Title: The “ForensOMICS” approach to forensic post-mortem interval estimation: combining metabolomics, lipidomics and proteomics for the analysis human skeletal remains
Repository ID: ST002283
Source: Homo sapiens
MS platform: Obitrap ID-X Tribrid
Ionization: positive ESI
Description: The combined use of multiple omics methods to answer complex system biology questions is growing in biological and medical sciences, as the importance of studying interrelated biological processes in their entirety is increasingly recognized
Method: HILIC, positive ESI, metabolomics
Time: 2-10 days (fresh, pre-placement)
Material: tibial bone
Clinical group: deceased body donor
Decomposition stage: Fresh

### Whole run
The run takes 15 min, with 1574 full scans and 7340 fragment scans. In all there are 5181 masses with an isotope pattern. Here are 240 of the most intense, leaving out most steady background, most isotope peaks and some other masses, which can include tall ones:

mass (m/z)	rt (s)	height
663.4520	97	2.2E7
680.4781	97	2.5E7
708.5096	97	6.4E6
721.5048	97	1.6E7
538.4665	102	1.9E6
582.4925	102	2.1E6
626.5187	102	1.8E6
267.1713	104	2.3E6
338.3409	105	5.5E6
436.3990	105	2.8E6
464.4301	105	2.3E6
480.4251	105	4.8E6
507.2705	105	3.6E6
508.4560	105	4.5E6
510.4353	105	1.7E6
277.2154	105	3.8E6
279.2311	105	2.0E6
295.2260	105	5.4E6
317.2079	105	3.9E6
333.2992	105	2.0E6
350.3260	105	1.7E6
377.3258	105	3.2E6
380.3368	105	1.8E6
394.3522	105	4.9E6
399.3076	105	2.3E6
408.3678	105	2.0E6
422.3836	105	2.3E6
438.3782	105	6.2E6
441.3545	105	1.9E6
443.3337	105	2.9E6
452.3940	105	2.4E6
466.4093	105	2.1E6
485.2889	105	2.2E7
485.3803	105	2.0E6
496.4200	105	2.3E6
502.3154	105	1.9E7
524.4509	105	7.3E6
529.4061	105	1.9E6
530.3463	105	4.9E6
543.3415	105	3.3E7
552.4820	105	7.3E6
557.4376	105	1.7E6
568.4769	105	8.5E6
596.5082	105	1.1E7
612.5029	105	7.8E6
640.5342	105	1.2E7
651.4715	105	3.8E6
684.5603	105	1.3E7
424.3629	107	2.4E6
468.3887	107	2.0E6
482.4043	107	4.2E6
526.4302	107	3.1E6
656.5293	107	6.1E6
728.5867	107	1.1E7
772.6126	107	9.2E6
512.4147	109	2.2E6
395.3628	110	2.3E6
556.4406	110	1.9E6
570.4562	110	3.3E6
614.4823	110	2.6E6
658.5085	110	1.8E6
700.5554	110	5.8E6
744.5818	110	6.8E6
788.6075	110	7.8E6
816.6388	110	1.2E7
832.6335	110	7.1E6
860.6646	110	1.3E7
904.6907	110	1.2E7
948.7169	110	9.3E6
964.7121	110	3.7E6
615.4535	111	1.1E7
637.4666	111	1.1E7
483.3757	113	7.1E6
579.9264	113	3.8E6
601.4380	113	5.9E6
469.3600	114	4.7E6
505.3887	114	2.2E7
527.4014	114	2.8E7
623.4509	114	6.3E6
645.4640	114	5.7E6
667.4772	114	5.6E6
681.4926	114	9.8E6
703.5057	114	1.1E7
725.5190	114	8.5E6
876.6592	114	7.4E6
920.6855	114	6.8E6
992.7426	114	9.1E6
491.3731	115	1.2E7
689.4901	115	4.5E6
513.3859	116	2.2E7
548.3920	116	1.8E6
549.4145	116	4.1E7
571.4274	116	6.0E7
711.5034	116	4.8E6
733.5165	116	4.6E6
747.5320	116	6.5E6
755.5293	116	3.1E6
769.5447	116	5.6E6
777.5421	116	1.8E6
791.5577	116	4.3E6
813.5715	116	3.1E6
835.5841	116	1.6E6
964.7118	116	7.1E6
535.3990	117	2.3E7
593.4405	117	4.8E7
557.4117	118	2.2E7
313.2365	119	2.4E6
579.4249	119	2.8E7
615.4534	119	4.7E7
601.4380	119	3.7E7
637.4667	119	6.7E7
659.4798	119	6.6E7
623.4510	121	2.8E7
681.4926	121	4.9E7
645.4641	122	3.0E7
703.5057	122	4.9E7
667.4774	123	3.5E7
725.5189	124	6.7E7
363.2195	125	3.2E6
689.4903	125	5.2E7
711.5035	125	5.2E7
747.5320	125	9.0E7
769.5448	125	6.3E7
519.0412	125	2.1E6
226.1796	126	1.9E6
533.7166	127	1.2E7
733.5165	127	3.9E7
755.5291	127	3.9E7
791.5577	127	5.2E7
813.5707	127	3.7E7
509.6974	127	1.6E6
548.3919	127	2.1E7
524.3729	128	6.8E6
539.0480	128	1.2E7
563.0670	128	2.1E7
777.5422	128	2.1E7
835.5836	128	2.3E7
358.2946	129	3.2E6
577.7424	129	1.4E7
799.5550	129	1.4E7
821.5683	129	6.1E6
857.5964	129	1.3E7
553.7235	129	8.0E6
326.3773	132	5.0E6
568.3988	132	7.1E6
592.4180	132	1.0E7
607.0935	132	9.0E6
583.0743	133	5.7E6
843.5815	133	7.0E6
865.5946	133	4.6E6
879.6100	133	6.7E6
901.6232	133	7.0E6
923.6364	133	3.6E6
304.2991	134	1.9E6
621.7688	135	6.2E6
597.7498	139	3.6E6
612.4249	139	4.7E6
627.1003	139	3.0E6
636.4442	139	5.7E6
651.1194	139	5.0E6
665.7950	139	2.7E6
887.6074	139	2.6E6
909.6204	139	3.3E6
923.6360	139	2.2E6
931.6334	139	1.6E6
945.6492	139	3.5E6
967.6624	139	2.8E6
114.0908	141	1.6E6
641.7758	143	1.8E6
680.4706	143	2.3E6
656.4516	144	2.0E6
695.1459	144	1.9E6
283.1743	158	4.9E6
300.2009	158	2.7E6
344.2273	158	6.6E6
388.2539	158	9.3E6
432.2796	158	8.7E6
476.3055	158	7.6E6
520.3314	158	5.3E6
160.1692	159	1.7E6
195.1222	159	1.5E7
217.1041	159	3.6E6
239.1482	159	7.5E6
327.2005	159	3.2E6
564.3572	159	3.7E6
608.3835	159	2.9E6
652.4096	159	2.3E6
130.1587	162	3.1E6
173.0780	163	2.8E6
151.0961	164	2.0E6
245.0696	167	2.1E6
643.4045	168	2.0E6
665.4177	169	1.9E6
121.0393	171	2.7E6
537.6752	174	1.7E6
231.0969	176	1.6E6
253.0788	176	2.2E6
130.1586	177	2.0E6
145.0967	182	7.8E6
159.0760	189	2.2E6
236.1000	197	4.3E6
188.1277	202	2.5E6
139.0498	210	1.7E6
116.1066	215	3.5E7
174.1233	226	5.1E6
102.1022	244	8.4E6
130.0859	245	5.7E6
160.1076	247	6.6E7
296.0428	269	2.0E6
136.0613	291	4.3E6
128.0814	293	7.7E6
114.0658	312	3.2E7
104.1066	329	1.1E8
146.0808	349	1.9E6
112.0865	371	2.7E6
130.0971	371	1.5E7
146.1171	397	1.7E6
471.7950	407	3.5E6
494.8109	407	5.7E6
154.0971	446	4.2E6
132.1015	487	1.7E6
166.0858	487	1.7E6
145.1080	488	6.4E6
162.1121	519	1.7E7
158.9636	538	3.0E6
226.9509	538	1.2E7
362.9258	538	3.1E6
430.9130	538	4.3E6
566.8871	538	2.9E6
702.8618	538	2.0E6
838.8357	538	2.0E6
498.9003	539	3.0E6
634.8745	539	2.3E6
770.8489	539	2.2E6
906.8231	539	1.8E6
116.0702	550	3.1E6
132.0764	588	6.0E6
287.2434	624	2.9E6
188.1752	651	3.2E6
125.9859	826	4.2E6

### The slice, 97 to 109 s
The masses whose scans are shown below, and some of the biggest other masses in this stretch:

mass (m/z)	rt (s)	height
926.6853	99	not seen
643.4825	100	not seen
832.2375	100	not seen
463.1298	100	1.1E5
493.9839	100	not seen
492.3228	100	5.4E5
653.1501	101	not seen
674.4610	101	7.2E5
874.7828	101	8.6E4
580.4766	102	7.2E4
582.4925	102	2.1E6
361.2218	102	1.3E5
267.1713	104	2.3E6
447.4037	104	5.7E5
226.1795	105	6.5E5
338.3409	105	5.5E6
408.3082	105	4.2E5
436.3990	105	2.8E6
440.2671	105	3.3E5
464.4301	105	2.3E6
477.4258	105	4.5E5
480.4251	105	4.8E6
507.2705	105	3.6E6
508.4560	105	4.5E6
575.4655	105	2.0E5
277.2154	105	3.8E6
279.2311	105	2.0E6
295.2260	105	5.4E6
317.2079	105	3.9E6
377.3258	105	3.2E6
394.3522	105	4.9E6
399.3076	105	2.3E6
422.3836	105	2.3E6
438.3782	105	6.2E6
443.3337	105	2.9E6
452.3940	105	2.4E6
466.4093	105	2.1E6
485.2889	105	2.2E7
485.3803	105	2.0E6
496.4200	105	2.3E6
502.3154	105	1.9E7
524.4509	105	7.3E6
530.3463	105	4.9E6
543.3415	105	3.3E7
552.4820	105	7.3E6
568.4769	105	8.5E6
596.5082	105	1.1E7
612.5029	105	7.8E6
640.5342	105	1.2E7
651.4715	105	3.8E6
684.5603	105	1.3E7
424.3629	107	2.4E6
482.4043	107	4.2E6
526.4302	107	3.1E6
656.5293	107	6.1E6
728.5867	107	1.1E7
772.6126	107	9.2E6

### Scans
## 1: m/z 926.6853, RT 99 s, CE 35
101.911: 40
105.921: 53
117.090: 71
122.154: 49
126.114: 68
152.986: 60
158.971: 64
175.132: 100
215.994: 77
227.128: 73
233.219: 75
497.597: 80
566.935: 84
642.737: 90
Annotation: Tentative composition C52H97NO10P+. A better scan would help confirm this. Some main peaks are unassigned, so the spectrum may be mixed.

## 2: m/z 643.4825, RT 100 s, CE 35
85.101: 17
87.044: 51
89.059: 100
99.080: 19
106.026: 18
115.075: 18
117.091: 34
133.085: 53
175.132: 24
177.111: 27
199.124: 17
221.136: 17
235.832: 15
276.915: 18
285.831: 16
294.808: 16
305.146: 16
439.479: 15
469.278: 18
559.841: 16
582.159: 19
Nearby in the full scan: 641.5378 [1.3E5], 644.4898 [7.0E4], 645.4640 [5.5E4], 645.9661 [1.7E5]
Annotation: Formula: undetermined. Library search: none.

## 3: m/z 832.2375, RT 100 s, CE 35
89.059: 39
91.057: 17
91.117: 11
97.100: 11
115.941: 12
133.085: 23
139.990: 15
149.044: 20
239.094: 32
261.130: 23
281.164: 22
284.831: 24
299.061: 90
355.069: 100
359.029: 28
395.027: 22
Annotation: Reads as siloxane background ion. A better scan would help confirm this. (p = 0.93)

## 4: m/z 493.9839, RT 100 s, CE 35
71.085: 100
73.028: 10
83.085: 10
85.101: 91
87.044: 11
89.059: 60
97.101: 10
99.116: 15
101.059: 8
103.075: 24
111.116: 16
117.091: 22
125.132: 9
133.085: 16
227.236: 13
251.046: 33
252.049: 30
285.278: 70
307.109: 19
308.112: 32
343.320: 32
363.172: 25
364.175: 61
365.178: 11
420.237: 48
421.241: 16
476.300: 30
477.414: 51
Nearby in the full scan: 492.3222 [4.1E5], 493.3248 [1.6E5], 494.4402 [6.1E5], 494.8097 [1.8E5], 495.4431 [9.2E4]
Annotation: Formula: undetermined. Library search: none.

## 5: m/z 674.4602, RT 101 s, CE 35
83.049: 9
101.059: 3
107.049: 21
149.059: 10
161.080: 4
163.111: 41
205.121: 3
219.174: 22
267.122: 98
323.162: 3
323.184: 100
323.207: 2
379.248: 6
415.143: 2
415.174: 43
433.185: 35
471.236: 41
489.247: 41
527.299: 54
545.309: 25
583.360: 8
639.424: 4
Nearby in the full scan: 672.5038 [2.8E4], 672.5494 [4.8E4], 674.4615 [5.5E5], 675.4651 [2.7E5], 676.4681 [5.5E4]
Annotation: Tentatively CC(C)(C)c1cc(CCC(=O)OCC(CO)(CO)COC(=O)CCc2cc(C(C)(C)C)c(O)c(C(C)(C)C)c2)cc(C(C)(C)C)c1O (C39H60O8, [M+NH4]+). (p = 0.58). Class: Benzene and substituted derivatives.
Fragment ions: 83.049 C5H7O+ | 107.049 C7H7O+ | 149.059 C9H9O2+ | 161.080 C7H13O4+ | 163.111 C11H15O+ | 219.174 C15H23O+ | 267.122 C14H19O5+ | 323.184 C18H27O5+ | 433.185 C23H29O8+ | 489.247 C27H37O8+ (loss of C12H27N) | 545.309 C31H45O8+ (loss of C8H19N) | 639.424 C39H59O7+ (loss of H2O + NH3)
Possible structures for C39H60O8 [M+NH4]+ (probability): CC(C)(C)c1cc(CCC(=O)OCC(CO)(CO)COC(=O)CCc2cc(C(C)(C)C)c(O)c(C(C)(C)C)c2)cc(C(C)(C)C)c1O 0.58 | something else 0.42

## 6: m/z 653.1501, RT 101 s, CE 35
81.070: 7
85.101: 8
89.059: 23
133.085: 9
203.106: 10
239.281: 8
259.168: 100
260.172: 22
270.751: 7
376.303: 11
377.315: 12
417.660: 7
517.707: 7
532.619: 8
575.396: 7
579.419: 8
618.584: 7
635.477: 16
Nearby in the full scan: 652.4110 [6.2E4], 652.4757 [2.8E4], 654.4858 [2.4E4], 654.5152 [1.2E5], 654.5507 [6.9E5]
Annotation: Ranked ion formulas (unconfirmed): C20H33N2O22+ 0.10. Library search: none.

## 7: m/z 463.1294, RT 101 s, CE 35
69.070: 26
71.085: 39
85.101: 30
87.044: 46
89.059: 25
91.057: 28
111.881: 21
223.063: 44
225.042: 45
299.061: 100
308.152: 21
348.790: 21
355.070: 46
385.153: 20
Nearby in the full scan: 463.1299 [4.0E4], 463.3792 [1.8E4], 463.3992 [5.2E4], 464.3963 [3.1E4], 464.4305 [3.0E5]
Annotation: Reads as siloxane background ion. (p = 0.70) The spectrum may be mixed.

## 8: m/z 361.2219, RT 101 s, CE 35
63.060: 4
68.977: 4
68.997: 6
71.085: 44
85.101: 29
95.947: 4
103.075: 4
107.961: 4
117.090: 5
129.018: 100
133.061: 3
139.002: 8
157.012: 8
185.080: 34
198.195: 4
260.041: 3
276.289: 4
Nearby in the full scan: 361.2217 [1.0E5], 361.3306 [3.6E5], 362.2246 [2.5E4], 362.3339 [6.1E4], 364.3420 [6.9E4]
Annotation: Tentatively Tributyl citrate, CCCCOC(=O)CC(O)(CC(=O)OCCCC)C(=O)OCCCC (C18H32O7, [M+H]+). (p = 0.55) Class: Carboxylic acids and derivatives. The spectrum may be mixed.
Fragment ions: 68.997 C3HO2+ | 71.085 C5H11+ | 85.101 C6H13+ | 117.090 C6H13O2+ | 129.018 C5H5O4+ | 157.012 C6H5O5+ | 185.080 C9H13O4+ (loss of C9H20O3)
Possible structures for C18H32O7 [M+H]+ (probability): Tributyl citrate, CCCCOC(=O)CC(O)(CC(=O)OCCCC)C(=O)OCCCC 0.55 | CCCCCCCCOC(=O)CC(O)(CC(=O)OCCCC)C(=O)O 0.17 | 2-(2-dodecoxy-2-oxoethyl)-2-hydroxybutanedioic acid, CCCCCCCCCCCCOC(=O)CC(O)(CC(=O)O)C(=O)O 0.07 | tris(2-methylpropyl) 2-hydroxypropane-1,2,3-tricarboxylate, CC(C)COC(=O)CC(O)(CC(=O)OCC(C)C)C(=O)OCC(C)C 0.06 | something else 0.15

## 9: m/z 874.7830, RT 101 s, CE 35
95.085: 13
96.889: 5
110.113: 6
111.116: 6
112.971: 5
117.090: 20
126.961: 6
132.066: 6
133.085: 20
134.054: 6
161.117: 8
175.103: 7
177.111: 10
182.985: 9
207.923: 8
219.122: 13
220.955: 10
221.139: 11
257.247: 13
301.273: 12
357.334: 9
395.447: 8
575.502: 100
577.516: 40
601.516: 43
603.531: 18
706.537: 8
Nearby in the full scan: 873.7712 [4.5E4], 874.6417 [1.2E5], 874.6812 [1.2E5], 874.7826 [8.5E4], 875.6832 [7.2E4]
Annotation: Likely formula C55H100O6 ([M+NH4]+, ion C55H104NO6+). (p = 0.99). Class: Glycerolipids.
Fragment ions: 95.085 C7H11+ | 111.116 C8H15+ | 117.090 C6H13O2+ | 161.117 C8H17O3+ | 219.122 C10H19O5+ | 257.247 C16H33O2+ | 301.273 C18H37O3+ | 357.334 C22H45O3+ | 575.502 C37H67O4+ | 577.516 C37H69O4+ | 601.516 C39H69O4+ | 603.531 C39H71O4+

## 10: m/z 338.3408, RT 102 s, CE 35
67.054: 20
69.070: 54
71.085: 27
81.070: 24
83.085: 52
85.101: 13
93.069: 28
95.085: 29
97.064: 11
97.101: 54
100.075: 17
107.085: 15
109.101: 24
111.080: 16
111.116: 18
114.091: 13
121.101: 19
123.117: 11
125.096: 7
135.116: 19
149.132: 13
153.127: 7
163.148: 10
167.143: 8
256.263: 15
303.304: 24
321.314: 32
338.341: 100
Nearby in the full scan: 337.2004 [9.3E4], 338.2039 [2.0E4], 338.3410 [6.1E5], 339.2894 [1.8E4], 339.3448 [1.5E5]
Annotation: Likely formula C22H43NO ([M+H]+, ion C22H44NO+). (p = 0.94). Class: Fatty Acyls.
Fragment ions: 67.054 C5H7+ | 69.070 C5H9+ | 71.085 C5H11+ | 81.070 C6H9+ | 83.085 C6H11+ | 85.101 C6H13+ | 93.069 C7H9+ | 95.085 C7H11+ | 97.064 C6H9O+ | 97.101 C7H13+ | 100.075 C5H10NO+ | 107.085 C8H11+ | 109.101 C8H13+ | 111.080 C7H11O+ | 111.116 C8H15+ | 114.091 C6H12NO+ | 121.101 C9H13+ | 123.117 C9H15+ | 125.096 C8H13O+ | 135.116 C10H15+ | 149.132 C11H17+ | 153.127 C10H17O+ (loss of C12H27N) | 163.148 C12H19+ | 167.143 C11H19O+ (loss of C11H25N) | 256.263 C16H34NO+ (loss of C6H10) | 303.304 C22H39+ (loss of H2O + NH3) | 321.314 C22H41O+ (loss of NH3) | 338.341 precursor

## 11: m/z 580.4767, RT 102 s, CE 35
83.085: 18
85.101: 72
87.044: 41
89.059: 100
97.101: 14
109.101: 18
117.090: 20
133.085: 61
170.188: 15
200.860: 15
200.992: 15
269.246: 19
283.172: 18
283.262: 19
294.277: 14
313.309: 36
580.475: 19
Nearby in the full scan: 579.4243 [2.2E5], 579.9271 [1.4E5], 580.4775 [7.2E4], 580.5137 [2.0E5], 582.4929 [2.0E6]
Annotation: Tentative composition C31H66NO8+. (p = 0.87) The spectrum may be mixed.
Fragment ions: 83.085 C6H11+ | 85.101 C6H13+ | 87.044 C4H7O2+ | 97.101 C7H13+ | 109.101 C8H13+ | 117.090 C6H13O2+ | 269.246 C17H33O2+ | 283.262 C18H35O2+ | 313.309 C20H41O2+ | 580.475 precursor
Possible structures for C31H62O8 [M+NH4]+ (probability): CCCCCCCCCCCCCCCCOCCOCCOCCOCCOCCOCCOCC1CO1 (in silico) 0.08 | CCCCCCCCCCCCCCCCOCCOCCOCC1COCCOCCOCCOCCO1 (in silico) 0.07 | something else 0.85

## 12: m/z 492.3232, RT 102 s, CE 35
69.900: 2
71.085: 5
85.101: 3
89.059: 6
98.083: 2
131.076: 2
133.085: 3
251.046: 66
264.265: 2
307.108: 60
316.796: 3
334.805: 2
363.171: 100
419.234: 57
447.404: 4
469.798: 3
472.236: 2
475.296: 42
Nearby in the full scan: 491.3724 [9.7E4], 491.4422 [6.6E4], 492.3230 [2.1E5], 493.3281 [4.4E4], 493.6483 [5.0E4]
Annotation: Tentatively bis(2,4-ditert-butylphenyl) hydrogen phosphate, CC(C)(C)c1ccc(OP(=O)(O)Oc2ccc(C(C)(C)C)cc2C(C)(C)C)c(C(C)(C)C)c1 (C28H43O4P, [M+NH4]+). (p = 0.62). Class: Organic phosphoric acids and derivatives.
Fragment ions: 71.085 C5H11+ | 251.046 C12H12O4P+ | 307.108 C16H20O4P+ (loss of C12H27N) | 363.171 C20H28O4P+ (loss of C8H19N) | 419.234 C24H36O4P+ (loss of C4H11N) | 475.296 C28H44O4P+ (loss of NH3)
Possible structures for C28H43O4P [M+NH4]+ (probability): bis(2,4-ditert-butylphenyl) hydrogen phosphate, CC(C)(C)c1ccc(OP(=O)(O)Oc2ccc(C(C)(C)C)cc2C(C)(C)C)c(C(C)(C)C)c1 0.62 | bis(2,6-ditert-butylphenyl) hydrogen phosphate, CC(C)(C)c1cccc(C(C)(C)C)c1OP(=O)(O)Oc1c(C(C)(C)C)cccc1C(C)(C)C 0.04 | bis(3,5-ditert-butylphenyl) hydrogen phosphate, CC(C)(C)c1cc(OP(=O)(O)Oc2cc(C(C)(C)C)cc(C(C)(C)C)c2)cc(C(C)(C)C)c1 0.03 | something else 0.31

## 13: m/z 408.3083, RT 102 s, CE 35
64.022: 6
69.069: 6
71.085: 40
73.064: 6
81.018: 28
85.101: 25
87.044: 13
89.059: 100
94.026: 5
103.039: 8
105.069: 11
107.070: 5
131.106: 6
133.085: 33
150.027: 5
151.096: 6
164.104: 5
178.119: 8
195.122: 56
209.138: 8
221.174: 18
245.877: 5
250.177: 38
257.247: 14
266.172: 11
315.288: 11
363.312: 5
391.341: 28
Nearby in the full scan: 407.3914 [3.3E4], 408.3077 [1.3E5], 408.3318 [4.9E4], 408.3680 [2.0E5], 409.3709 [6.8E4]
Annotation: Formula: undetermined. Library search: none. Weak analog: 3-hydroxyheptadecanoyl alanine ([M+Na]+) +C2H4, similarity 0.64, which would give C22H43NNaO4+. The spectrum may be mixed.

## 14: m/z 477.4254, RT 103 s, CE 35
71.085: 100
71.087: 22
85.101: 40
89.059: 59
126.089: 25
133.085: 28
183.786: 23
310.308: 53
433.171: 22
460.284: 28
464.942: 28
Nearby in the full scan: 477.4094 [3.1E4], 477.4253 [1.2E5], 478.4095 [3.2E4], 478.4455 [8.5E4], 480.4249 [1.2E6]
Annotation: Formula: undetermined. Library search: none.

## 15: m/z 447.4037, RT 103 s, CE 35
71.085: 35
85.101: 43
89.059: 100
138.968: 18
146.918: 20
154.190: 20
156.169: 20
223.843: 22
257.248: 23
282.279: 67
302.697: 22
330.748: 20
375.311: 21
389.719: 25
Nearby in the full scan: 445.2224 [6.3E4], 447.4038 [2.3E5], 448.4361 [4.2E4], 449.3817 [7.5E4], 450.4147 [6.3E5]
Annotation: Tentative composition C26H55O5+. A better scan would help confirm this.

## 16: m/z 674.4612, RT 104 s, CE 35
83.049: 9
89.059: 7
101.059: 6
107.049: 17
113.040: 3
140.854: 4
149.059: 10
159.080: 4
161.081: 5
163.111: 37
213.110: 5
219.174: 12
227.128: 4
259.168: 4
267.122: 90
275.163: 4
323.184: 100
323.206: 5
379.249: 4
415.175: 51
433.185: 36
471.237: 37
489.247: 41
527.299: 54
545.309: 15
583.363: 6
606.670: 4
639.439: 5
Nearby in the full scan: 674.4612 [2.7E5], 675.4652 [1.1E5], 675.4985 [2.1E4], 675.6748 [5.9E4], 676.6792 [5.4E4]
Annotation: Tentatively CC(C)(C)c1cc(CCC(=O)OCC(CO)(CO)COC(=O)CCc2cc(C(C)(C)C)c(O)c(C(C)(C)C)c2)cc(C(C)(C)C)c1O (C39H60O8, [M+NH4]+). (p = 0.58). Class: Benzene and substituted derivatives.
Fragment ions: 83.049 C5H7O+ | 101.059 C5H9O2+ | 107.049 C7H7O+ | 149.059 C9H9O2+ | 159.080 C11H11O+ | 161.081 C7H13O4+ | 163.111 C11H15O+ | 213.110 C11H17O4+ | 219.174 C15H23O+ | 227.128 C12H19O4+ | 267.122 C14H19O5+ | 323.184 C18H27O5+ | 433.185 C23H29O8+ | 489.247 C27H37O8+ (loss of C12H27N) | 545.309 C31H45O8+ (loss of C8H19N)
Possible structures for C39H60O8 [M+NH4]+ (probability): CC(C)(C)c1cc(CCC(=O)OCC(CO)(CO)COC(=O)CCc2cc(C(C)(C)C)c(O)c(C(C)(C)C)c2)cc(C(C)(C)C)c1O 0.58 | something else 0.42

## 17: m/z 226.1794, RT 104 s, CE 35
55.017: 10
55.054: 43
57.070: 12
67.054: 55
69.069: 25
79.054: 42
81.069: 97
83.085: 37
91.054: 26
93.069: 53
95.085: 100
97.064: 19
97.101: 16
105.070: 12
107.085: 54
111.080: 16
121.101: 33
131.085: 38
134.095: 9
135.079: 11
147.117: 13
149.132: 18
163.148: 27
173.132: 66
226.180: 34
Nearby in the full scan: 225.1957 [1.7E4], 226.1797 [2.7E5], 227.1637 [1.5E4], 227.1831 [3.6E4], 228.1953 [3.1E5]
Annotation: The ion is C13H24NO2+. (p = 1.00).
Fragment ions: 55.017 C3H3O+ (loss of C10H21NO) | 55.054 C4H7+ (loss of C9H17NO2) | 57.070 C4H9+ (loss of C9H15NO2) | 67.054 C5H7+ (loss of C8H17NO2) | 69.069 C5H9+ (loss of C8H15NO2) | 79.054 C6H7+ (loss of C7H17NO2) | 81.069 C6H9+ (loss of C7H15NO2) | 83.085 C6H11+ (loss of C7H13NO2) | 91.054 C7H7+ | 93.069 C7H9+ (loss of C6H15NO2) | 95.085 C7H11+ (loss of C6H13NO2) | 97.064 C6H9O+ (loss of C7H15NO) | 97.101 C7H13+ (loss of C6H11NO2) | 105.070 C8H9+ | 107.085 C8H11+ (loss of C5H13NO2) | 111.080 C7H11O+ (loss of C6H13NO) | 121.101 C9H13+ (loss of C4H11NO2) | 131.085 C10H11+ | 147.117 C11H15+ | 149.132 C11H17+ (loss of C2H7NO2) | 163.148 C12H19+ (loss of CH5NO2) | 173.132 C13H17+ (loss of 2 H2O + NH3) | 226.180 precursor

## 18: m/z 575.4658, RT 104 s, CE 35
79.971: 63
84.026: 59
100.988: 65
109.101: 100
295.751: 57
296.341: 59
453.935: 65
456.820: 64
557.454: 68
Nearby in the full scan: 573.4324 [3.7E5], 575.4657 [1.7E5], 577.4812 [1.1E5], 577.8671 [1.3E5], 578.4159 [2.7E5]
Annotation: Tentative composition C36H63O5+.

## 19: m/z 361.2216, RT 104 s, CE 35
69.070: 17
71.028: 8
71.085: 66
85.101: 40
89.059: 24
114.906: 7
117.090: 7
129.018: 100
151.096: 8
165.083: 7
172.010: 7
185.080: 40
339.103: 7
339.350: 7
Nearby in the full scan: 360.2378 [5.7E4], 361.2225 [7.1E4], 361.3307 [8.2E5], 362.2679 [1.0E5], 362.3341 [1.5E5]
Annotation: Tentatively Tributyl citrate, CCCCOC(=O)CC(O)(CC(=O)OCCCC)C(=O)OCCCC (C18H32O7, [M+H]+). (p = 0.64) The spectrum may be mixed.
Fragment ions: 69.070 C5H9+ | 71.085 C5H11+ | 85.101 C6H13+ | 89.059 C4H9O2+ | 117.090 C6H13O2+ | 129.018 C5H5O4+ | 151.096 C6H15O4+ | 185.080 C9H13O4+ (loss of C9H20O3)
Possible structures for C18H32O7 [M+H]+ (probability): Tributyl citrate, CCCCOC(=O)CC(O)(CC(=O)OCCCC)C(=O)OCCCC 0.64 | CCCCCCCCOC(=O)CC(O)(CC(=O)OCCCC)C(=O)O 0.14 | 2-(2-dodecoxy-2-oxoethyl)-2-hydroxybutanedioic acid, CCCCCCCCCCCCOC(=O)CC(O)(CC(=O)O)C(=O)O 0.09 | tris(2-methylpropyl) 2-hydroxypropane-1,2,3-tricarboxylate, CC(C)COC(=O)CC(O)(CC(=O)OCC(C)C)C(=O)OCC(C)C 0.03 | something else 0.10

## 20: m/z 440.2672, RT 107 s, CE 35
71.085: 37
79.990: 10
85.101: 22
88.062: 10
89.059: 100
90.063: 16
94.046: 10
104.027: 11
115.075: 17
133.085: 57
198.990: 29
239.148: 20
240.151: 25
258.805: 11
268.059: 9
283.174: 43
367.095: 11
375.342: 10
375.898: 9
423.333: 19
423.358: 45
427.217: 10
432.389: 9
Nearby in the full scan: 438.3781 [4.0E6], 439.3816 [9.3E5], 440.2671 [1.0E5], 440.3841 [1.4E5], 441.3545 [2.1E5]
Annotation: Tentatively Docusate, CCCCC(CC)COC(=O)CC(C(=O)OCC(CC)CCCC)S(=O)(=O)O (C20H38O7S, [M+NH4]+). (p = 0.51) Class: Fatty Acyls. A better scan would help confirm this. The spectrum may be mixed.
Fragment ions: 71.085 C5H11+ | 85.101 C6H13+ | 89.059 C4H9O2+ | 115.075 C6H11O2+ | 133.085 C6H13O3+ | 198.990 C4H7O7S+ | 239.148 C10H23O6+ | 283.174 C12H27O7+ (loss of C8H15NS)
Possible structures for C20H38O7S [M+NH4]+ (probability): Docusate, CCCCC(CC)COC(=O)CC(C(=O)OCC(CC)CCCC)S(=O)(=O)O 0.51 | 1,4-dioctoxy-1,4-dioxobutane-2-sulfonic acid, CCCCCCCCOC(=O)CC(C(=O)OCCCCCCCC)S(=O)(=O)O 0.09 | 1,4-di(octan-3-yloxy)-1,4-dioxobutane-2-sulfonic acid, CCCCCC(CC)OC(=O)CC(C(=O)OC(CC)CCCCC)S(=O)(=O)O 0.08 | 1,4-di(octan-2-yloxy)-1,4-dioxobutane-2-sulfonic acid, CCCCCCC(C)OC(=O)CC(C(=O)OC(C)CCCCCC)S(=O)(=O)O 0.04 | 4-hexadecoxy-4-oxo-2-sulfobutanoic acid, CCCCCCCCCCCCCCCCOC(=O)CC(C(=O)O)S(=O)(=O)O 0.03 | something else 0.25

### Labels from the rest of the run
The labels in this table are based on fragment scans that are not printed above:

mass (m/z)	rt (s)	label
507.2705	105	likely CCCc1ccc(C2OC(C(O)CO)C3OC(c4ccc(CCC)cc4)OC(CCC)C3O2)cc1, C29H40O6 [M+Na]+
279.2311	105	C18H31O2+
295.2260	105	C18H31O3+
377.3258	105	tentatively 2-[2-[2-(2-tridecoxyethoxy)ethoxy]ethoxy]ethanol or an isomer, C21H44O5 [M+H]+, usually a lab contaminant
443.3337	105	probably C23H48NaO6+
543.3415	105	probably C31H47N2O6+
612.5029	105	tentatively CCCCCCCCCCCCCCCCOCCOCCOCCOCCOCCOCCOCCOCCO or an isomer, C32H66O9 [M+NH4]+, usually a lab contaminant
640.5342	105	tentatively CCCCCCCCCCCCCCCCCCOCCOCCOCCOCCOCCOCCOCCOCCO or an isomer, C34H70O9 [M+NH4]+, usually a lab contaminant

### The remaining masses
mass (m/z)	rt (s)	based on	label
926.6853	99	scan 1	tentatively C52H97NO10P+ (the spectrum may be mixed) (not in the survey scan, so doubtful)
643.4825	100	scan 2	no label
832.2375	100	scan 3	probably a siloxane background ion (not in the survey scan, so doubtful)
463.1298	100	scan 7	probably a siloxane background ion
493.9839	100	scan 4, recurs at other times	no label (perhaps background, or a peak's tail)
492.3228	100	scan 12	tentatively bis(2,4-ditert-butylphenyl) hydrogen phosphate, C28H43O4P [M+NH4]+, usually a lab contaminant
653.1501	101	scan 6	no label
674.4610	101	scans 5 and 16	tentatively CC(C)(C)c1cc(CCC(=O)OCC(CO)(CO)COC(=O)CCc2cc(C(C)(C)C)c(O)c(C(C)(C)C)c2)cc(C(C)(C)C)c1O, C39H60O8 [M+NH4]+, usually a lab contaminant
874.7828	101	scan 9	probably C55H100O6 [M+NH4]+
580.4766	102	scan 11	tentatively C31H66NO8+ (the spectrum may be mixed)
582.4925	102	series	likely an ethoxylated polymer, in a series 44.026 Da apart in neutral mass
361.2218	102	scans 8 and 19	tentatively Tributyl citrate, C18H32O7 [M+H]+ (the spectrum may be mixed), usually a lab contaminant
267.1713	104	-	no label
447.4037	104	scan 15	tentatively C26H55O5+
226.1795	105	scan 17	C13H24NO2+
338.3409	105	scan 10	probably C22H43NO [M+H]+
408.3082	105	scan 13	no label
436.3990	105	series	likely an ethoxylated polymer, in a series 44.026 Da apart in neutral mass
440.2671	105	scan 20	tentatively Docusate, C20H38O7S [M+NH4]+ (the spectrum may be mixed), usually a lab contaminant
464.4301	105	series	likely an ethoxylated polymer, in a series 44.026 Da apart in neutral mass
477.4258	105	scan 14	no label
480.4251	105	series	likely an ethoxylated polymer, in a series 44.026 Da apart in neutral mass
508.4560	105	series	likely an ethoxylated polymer, in a series 44.026 Da apart in neutral mass
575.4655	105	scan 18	tentatively C36H63O5+
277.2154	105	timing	probably [M+H-H2O]+ of the molecule that gives 295.2260 (C18H30O3)
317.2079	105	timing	probably [M+Na]+ of the molecule that gives 295.2260 (C18H30O3)
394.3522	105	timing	probably [M+NH4]+ of the molecule that gives 377.3258 (C21H44O5), usually a lab contaminant
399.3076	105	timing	probably [M+Na]+ of the molecule that gives 377.3258 (C21H44O5), usually a lab contaminant
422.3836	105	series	likely an ethoxylated polymer, in a series 44.026 Da apart in neutral mass
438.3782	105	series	likely an ethoxylated polymer, in a series 44.026 Da apart in neutral mass
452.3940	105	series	likely an ethoxylated polymer, in a series 44.026 Da apart in neutral mass
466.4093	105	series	likely an ethoxylated polymer, in a series 44.026 Da apart in neutral mass
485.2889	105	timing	probably [M+H]+ of the molecule that gives 507.2705 (C29H40O6)
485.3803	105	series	likely an ethoxylated polymer, in a series 44.026 Da apart in neutral mass
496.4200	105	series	likely an ethoxylated polymer, in a series 44.026 Da apart in neutral mass
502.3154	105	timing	probably [M+NH4]+ of the molecule that gives 507.2705 (C29H40O6)
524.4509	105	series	likely an ethoxylated polymer, in a series 44.026 Da apart in neutral mass
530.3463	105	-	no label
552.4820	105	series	likely an ethoxylated polymer, in a series 44.026 Da apart in neutral mass
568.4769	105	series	likely an ethoxylated polymer, in a series 44.026 Da apart in neutral mass
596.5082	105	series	likely an ethoxylated polymer, in a series 44.026 Da apart in neutral mass
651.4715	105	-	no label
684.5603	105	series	likely an ethoxylated polymer, in a series 44.026 Da apart in neutral mass
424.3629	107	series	likely an ethoxylated polymer, in a series 44.026 Da apart in neutral mass
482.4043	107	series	likely an ethoxylated polymer, in a series 44.026 Da apart in neutral mass
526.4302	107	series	likely an ethoxylated polymer, in a series 44.026 Da apart in neutral mass
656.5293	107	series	likely an ethoxylated polymer, in a series 44.026 Da apart in neutral mass
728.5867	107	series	likely an ethoxylated polymer, in a series 44.026 Da apart in neutral mass
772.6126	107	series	likely an ethoxylated polymer, in a series 44.026 Da apart in neutral mass

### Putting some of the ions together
- At 105 s, 3 masses probably come from one molecule, likely CCCc1ccc(C2OC(C(O)CO)C3OC(c4ccc(CCC)cc4)OC(CCC)C3O2)cc1 (C29H40O6): 507.2705 [M+Na]+, 485.2889 [M+H]+ and 502.3154 [M+NH4]+.
- At 105 s, 3 masses probably come from one molecule, tentatively 2-[2-[2-(2-tridecoxyethoxy)ethoxy]ethoxy]ethanol or an isomer (C21H44O5), usually a lab contaminant: 377.3258 [M+H]+, 399.3076 [M+Na]+ and 394.3522 [M+NH4]+.
- At 105 s, 3 masses probably come from one molecule, C18H30O3: 295.2260 [M+H]+, 317.2079 [M+Na]+ and 277.2154 [M+H-H2O]+.